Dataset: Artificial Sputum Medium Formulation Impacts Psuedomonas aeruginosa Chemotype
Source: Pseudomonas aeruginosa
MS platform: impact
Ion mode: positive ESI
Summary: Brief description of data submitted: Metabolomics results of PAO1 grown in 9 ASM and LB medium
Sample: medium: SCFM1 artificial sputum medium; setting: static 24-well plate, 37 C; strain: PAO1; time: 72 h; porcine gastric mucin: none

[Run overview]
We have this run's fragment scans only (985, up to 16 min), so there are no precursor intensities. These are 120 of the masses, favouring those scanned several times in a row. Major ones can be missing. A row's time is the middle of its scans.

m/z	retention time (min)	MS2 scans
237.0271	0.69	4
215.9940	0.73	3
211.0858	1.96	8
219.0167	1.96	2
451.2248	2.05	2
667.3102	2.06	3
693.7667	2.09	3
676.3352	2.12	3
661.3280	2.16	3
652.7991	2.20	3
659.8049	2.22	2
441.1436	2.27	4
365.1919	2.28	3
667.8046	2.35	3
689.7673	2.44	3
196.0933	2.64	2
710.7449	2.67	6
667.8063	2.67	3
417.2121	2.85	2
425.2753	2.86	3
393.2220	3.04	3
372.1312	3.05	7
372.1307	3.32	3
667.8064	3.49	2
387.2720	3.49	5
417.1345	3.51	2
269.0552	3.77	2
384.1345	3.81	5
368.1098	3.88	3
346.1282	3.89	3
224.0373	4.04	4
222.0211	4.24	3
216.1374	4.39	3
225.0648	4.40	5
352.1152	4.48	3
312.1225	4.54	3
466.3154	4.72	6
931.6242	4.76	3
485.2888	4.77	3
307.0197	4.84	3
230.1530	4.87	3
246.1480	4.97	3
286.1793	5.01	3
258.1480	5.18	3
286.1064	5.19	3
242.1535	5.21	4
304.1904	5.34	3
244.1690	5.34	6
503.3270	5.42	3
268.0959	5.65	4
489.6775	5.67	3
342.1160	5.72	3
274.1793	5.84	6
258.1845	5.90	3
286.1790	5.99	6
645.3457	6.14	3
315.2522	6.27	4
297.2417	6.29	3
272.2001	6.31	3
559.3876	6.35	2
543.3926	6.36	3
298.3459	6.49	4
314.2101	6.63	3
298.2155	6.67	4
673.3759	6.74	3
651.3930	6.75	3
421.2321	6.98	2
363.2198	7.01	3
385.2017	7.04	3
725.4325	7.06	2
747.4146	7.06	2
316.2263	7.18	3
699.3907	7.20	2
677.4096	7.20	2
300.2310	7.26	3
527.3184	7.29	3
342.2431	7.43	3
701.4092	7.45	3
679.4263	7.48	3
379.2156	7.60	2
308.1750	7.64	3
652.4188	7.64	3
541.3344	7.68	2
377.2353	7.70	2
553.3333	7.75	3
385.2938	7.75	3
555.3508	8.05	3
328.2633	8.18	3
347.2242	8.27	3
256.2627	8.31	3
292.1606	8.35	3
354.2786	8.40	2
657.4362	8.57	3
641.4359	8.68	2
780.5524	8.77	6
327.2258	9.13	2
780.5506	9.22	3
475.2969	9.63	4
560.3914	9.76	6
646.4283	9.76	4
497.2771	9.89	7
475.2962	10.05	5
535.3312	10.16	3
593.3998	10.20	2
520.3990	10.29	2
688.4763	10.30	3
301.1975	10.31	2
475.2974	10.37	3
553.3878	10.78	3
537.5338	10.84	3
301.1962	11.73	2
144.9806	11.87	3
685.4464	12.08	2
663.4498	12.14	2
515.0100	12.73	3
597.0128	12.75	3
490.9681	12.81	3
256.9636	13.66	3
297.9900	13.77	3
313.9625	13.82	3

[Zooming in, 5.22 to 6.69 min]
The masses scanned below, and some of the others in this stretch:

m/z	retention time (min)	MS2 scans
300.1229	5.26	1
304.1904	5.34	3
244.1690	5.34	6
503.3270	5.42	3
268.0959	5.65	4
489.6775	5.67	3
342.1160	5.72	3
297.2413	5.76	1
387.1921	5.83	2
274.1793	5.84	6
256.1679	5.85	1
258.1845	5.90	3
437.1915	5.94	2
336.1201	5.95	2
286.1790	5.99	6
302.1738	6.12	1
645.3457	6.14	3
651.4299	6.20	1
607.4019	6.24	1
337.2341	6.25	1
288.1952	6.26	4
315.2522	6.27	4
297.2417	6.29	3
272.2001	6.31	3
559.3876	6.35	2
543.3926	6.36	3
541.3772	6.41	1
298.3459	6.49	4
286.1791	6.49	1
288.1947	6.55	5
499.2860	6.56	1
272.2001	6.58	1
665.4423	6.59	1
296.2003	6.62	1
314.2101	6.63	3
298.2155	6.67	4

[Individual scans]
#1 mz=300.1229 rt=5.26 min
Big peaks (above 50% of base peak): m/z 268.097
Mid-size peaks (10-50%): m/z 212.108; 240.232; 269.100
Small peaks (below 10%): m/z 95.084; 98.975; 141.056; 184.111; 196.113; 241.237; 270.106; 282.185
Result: Ion C17H18NO4+, likely [M+H]+ of C17H17NO4; structure open.
Possible structures for C17H17NO4 [M+H]+ (probability): COC(=O)c1cc2cc3c4c(c2oc1=O)CCCN4CCC3 (in silico) (21%); not listed (79%)

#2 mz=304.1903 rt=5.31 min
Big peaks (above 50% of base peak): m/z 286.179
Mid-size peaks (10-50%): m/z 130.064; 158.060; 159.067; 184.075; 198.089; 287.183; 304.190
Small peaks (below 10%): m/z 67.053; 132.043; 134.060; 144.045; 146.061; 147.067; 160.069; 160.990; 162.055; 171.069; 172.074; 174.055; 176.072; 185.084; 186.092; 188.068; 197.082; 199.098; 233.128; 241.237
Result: Fragments: 286.179 C18H24NO2+, 158.060 C10H8NO+, 144.045 C9H6NO+, 132.043 C8H6NO+, 130.064 C9H8N+. The ion is C18H26NO3+. Likely class: Quinolines and derivatives.

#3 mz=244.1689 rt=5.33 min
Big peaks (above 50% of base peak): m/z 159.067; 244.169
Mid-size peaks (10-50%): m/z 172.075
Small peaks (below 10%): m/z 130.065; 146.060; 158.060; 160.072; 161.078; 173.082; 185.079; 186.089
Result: C16H21NO, seen as [M+H]+; assigned to HHQ, CCCCCCCc1cc(=O)c2ccccc2[nH]1. Likely class: Quinolines and derivatives.
Possible structures for C16H21NO [M+H]+ (probability): HHQ, CCCCCCCc1cc(=O)c2ccccc2[nH]1 (100%); not listed (0%)

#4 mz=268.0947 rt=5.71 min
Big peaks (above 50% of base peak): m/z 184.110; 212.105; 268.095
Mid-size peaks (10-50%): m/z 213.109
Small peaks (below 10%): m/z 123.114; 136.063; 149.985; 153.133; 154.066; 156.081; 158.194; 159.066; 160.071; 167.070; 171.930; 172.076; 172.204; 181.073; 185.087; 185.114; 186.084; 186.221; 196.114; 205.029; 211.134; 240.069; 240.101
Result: Assigned product ions: 240.101 C15H14NO2+, 212.105 C14H14NO+, 184.110 C13H14N+, 156.081 C11H10N+. The ion is C16H14NO3+. Likely class: Coumarins and derivatives.

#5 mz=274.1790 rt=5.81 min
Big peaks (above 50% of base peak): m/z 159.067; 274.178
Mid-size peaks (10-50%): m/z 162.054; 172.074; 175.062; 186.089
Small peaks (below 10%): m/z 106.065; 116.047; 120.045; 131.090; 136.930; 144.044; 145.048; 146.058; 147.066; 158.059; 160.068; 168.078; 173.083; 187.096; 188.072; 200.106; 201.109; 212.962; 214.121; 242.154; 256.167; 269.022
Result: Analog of 2-Nonylquinolin-4(1h)-One (CCCCCCCCCc1cc(=O)c2ccccc2[nH]1); mass difference +1.9793, +O -CH2. Ion C17H24NO2+, neutral C17H23NO2. The scaffold is a hypothesis.

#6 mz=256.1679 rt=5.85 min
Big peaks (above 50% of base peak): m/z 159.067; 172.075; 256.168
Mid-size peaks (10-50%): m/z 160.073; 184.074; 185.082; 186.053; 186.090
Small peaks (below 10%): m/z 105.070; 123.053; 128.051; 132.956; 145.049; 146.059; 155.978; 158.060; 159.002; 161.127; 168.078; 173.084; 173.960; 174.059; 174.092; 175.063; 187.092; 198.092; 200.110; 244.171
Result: Assigned product ions: 186.090 C12H12NO+, 172.075 C11H10NO+. The ion is best explained as C17H22NO+.

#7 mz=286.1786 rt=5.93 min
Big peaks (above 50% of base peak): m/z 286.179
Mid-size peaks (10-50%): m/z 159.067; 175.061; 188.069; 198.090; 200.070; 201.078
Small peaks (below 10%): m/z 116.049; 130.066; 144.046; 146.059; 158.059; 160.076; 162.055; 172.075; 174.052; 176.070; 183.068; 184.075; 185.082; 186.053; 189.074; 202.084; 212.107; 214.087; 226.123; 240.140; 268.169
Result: Fragments: 200.070 C12H10NO2+, 198.090 C13H12NO+, 188.069 C11H10NO2+, 158.059 C10H8NO+. Formula C18H23NO2 ([M+H]+), rings plus double bonds: 8. No structure assigned.

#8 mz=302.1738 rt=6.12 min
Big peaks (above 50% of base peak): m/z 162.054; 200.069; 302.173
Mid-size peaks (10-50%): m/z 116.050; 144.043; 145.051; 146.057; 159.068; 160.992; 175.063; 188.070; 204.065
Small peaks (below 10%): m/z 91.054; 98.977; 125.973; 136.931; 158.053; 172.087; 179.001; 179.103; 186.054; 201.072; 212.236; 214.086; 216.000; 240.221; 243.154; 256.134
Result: Assigned product ions: 200.069 C12H10NO2+, 162.054 C9H8NO2+, 144.043 C9H6NO+, 116.050 C8H6N+. Ion C18H24NO3+, likely [M+H]+ of C18H23NO3; structure open.
Possible structures for C18H23NO3 [M+H]+ (probability): CCCCCCCC1OC1c1cc(=O)c2ccccc2n1O (in silico) (8%); CCCCCCCCC(=O)c1cc(O)c2ccccc2[n+]1[O-] (in silico) (7%); not listed (85%)

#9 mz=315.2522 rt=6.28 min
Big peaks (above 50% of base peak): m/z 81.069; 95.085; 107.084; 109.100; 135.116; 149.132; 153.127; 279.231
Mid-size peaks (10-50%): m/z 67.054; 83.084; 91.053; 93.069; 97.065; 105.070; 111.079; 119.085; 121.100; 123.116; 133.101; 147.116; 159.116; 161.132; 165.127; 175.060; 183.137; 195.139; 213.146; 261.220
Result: Assigned product ions: 279.231 C18H31O2+, 149.132 C11H17+, 135.116 C10H15+, 109.100 C8H13+, 95.085 C7H11+, 81.069 C6H9+. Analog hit: FA 18:2;O3 | [M+H-H2O]+ | delta +4.0313 | +H4. That gives C18H35O4+. The link is tentative.

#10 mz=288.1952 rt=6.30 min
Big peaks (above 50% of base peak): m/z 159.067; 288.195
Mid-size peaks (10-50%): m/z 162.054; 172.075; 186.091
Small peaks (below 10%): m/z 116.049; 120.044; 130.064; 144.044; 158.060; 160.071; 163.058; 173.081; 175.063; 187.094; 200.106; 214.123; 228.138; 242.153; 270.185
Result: Fragments: 186.091 C12H12NO+, 162.054 C9H8NO2+. The ion is C18H26NO2+. Likely class: Quinolines and derivatives.

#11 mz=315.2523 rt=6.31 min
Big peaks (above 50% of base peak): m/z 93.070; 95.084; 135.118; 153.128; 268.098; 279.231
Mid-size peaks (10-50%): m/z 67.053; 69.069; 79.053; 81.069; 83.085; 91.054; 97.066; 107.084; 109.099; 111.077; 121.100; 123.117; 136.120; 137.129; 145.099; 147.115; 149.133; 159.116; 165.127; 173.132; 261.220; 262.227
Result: Losses: H4O2 (two waters) to 279.231. Formula C18H34O4, ion [M+H]+. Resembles 8-hydroxy-8-(3-octyloxiran-2-yl)octanoic acid (CCCCCCCCC1OC1C(O)CCCCCCC(=O)O) but not peak for peak; possibly an isomer. Ambiguous: FA 18:1;O2 fits too. Class: Organic acids and derivatives > Hydroxy acids and derivatives.

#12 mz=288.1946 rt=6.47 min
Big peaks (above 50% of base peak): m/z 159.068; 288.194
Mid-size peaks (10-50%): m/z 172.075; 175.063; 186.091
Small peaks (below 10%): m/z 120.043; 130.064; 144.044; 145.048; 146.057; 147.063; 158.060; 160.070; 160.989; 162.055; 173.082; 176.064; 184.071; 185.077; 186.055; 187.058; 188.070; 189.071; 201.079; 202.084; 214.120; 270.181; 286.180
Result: Fragment formulas: 188.070 C11H10NO2+, 186.091 C12H12NO+, 172.075 C11H10NO+, 162.055 C9H8NO2+, 158.060 C10H8NO+, 144.044 C9H6NO+. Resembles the [M+H]+ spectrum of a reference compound (CCCCCCCCCc1c(C)c(O)c2ccccc2[n+]1[O-], m/z 302.2115); the precursor differs by -CH2. So [M+H]+ of C18H25NO2. Probably one CH2 fewer (demethylated form or lower homolog); the site is not known. The scaffold is a hypothesis.

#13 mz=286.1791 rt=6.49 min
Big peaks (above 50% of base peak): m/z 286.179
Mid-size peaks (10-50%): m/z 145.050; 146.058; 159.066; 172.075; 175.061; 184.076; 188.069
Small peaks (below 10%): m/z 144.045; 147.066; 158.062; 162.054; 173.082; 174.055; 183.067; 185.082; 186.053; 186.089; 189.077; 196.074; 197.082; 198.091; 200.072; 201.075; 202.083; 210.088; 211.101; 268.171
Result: Fragment formulas: 188.069 C11H10NO2+, 184.076 C12H10NO+, 146.058 C9H8NO+. [M+H]+ of C18H23NO2; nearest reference CCCCCC=CCc1c(C)c(O)c2ccccc2[n+]1[O-], or a close isomer.

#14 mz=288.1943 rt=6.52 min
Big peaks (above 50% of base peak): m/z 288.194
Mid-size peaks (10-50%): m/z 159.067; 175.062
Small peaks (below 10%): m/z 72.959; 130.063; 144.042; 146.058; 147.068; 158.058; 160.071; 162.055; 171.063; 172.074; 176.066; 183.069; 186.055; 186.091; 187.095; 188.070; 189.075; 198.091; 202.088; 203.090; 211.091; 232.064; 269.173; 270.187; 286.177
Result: Assigned ions: 188.070 C11H10NO2+, 186.091 C12H12NO+, 172.074 C11H10NO+, 162.055 C9H8NO2+, 146.058 C9H8NO+. The ion is C18H26NO2+. Likely class: Quinolines and derivatives.

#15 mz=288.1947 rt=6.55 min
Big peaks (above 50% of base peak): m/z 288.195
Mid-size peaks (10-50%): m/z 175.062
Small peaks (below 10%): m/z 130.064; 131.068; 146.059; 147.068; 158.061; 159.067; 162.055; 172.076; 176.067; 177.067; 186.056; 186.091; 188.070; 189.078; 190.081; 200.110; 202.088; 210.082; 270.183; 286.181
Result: Peaks explained: 188.070 C11H10NO2+, 162.055 C9H8NO2+. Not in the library, but it fragments like 1-Methyl-2-nonylquinolin-4(1H)-one (CCCCCCCCCc1cc(=O)c2ccccc2n1C) offset by +1.9793 = +O -CH2. Formula C18H25NO2, [M+H]+. Treat the relationship as a lead only.

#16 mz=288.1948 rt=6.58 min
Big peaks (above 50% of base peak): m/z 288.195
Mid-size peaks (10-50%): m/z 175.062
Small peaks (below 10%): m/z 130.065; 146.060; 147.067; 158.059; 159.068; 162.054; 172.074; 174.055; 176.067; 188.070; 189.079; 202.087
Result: Peaks explained: 188.070 C11H10NO2+, 146.060 C9H8NO+. The ion is C18H26NO2+. Likely class: Quinolines and derivatives.

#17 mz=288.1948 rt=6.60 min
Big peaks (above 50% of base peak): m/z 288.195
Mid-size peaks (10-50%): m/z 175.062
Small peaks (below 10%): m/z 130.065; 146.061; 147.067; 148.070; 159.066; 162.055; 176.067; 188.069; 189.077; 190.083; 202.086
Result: Fragment formulas: 188.069 C11H10NO2+, 146.061 C9H8NO+. The ion is C18H26NO2+. Likely class: Quinolines and derivatives.

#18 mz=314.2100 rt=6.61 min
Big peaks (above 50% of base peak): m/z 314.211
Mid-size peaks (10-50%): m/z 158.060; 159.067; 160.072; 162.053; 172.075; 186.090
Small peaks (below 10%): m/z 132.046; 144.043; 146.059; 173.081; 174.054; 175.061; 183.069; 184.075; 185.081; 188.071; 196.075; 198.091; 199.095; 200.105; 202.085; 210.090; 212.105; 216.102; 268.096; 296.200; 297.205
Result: Fragments: 296.200 C20H26NO+, 186.090 C12H12NO+, 184.075 C12H10NO+, 172.075 C11H10NO+, 162.053 C9H8NO2+, 158.060 C10H8NO+. Level 3: related to the [M+H]+ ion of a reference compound, CCCCCC=CCc1c(C)c(O)c2ccccc2[n+]1[O-], with +C2H4 (+28.0313 Da). Ion C20H28NO2+, neutral C20H27NO2. The link is tentative.

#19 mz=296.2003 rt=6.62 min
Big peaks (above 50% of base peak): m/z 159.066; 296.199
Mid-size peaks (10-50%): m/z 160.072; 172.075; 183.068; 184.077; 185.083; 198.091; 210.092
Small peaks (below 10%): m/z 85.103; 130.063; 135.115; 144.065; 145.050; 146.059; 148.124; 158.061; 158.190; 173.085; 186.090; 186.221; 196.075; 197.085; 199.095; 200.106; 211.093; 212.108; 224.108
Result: Elutes with scan 18, and together they fit one molecule, C20H27NO2, as [M+H]+ there and [M+H-H2O]+ here. The ion is then C20H26NO+.

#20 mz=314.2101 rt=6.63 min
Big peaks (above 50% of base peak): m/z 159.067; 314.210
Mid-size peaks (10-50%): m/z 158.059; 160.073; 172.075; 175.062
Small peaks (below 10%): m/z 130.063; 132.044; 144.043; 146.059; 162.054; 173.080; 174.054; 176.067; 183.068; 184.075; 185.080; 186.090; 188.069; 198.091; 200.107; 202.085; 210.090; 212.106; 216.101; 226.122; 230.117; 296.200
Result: Peaks explained: 172.075 C11H10NO+, 162.054 C9H8NO2+, 158.059 C10H8NO+. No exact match. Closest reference: a known compound, CCCCCC=CCc1c(C)c(O)c2ccccc2[n+]1[O-] ([M+H]+ 286.1802), shifted by +28.0313 (+C2H4). Ion C20H28NO2+, neutral C20H27NO2. The link is tentative.

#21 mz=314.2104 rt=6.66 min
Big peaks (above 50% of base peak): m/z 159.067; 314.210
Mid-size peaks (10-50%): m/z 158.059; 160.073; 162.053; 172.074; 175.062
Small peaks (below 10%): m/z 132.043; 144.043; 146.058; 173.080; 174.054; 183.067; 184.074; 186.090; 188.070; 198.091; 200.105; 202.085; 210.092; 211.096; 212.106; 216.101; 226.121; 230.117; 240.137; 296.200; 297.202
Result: Peaks explained: 172.074 C11H10NO+, 158.059 C10H8NO+. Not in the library, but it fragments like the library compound (CCCCCC=CCc1c(C)c(O)c2ccccc2[n+]1[O-]) offset by +28.0313 = +C2H4. Likely C20H27NO2, observed as [M+H]+. The scaffold is a hypothesis.

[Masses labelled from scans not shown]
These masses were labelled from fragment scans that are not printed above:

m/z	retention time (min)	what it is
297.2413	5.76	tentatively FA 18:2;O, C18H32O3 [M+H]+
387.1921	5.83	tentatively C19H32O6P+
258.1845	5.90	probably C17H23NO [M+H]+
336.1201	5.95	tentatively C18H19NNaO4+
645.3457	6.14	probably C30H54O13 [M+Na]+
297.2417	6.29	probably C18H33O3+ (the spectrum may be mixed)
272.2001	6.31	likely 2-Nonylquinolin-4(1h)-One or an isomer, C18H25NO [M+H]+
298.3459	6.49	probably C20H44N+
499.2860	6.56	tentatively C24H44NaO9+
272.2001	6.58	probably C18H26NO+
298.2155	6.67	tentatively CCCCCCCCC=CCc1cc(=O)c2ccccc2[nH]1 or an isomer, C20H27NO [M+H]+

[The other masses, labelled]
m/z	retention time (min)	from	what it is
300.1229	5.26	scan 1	probably C17H17NO4 [M+H]+
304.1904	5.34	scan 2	C18H26NO3+
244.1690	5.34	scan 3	HHQ, C16H21NO [M+H]+
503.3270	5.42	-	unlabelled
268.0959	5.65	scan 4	C16H14NO3+
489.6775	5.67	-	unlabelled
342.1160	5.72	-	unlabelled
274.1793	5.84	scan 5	C17H24NO2+
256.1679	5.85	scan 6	C17H22NO+
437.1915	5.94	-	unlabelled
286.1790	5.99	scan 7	probably C18H23NO2 [M+H]+
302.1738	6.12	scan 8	probably C18H23NO3 [M+H]+
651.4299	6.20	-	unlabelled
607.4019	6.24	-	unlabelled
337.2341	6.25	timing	probably [M+Na]+ of the molecule that gives 315.2522 (C18H34O4)
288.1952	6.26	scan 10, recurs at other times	C18H26NO2+ (perhaps background, or a peak's tail)
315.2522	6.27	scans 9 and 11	tentatively 8-hydroxy-8-(3-octyloxiran-2-yl)octanoic acid or an isomer, C18H34O4 [M+H]+
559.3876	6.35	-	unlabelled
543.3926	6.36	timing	probably [2M+H]+ of the molecule that gives 272.2001 (likely 2-Nonylquinolin-4(1h)-One or an isomer)
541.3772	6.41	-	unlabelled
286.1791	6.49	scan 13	tentatively CCCCCC=CCc1c(C)c(O)c2ccccc2[n+]1[O-] or an isomer, C18H23NO2 [M+H]+
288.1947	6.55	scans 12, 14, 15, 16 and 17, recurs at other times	probably C18H25NO2 [M+H]+ (perhaps background, or a peak's tail)
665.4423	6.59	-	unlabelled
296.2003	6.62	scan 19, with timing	probably [M+H-H2O]+ of the molecule that gives 314.2101 (C20H27NO2)
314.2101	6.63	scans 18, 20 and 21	probably C20H27NO2 [M+H]+

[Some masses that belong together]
- At 6.27 min, 2 masses probably come from one molecule, tentatively 8-hydroxy-8-(3-octyloxiran-2-yl)octanoic acid or an isomer (C18H34O4): 315.2522 [M+H]+ and 337.2341 [M+Na]+.
- At 6.31 min, 2 masses probably come from one molecule, likely 2-Nonylquinolin-4(1h)-One or an isomer (C18H25NO): 272.2001 [M+H]+ and 543.3926 [2M+H]+.
- At 6.63 min, 2 masses probably come from one molecule, C20H27NO2: 314.2101 [M+H]+ and 296.2003 [M+H-H2O]+.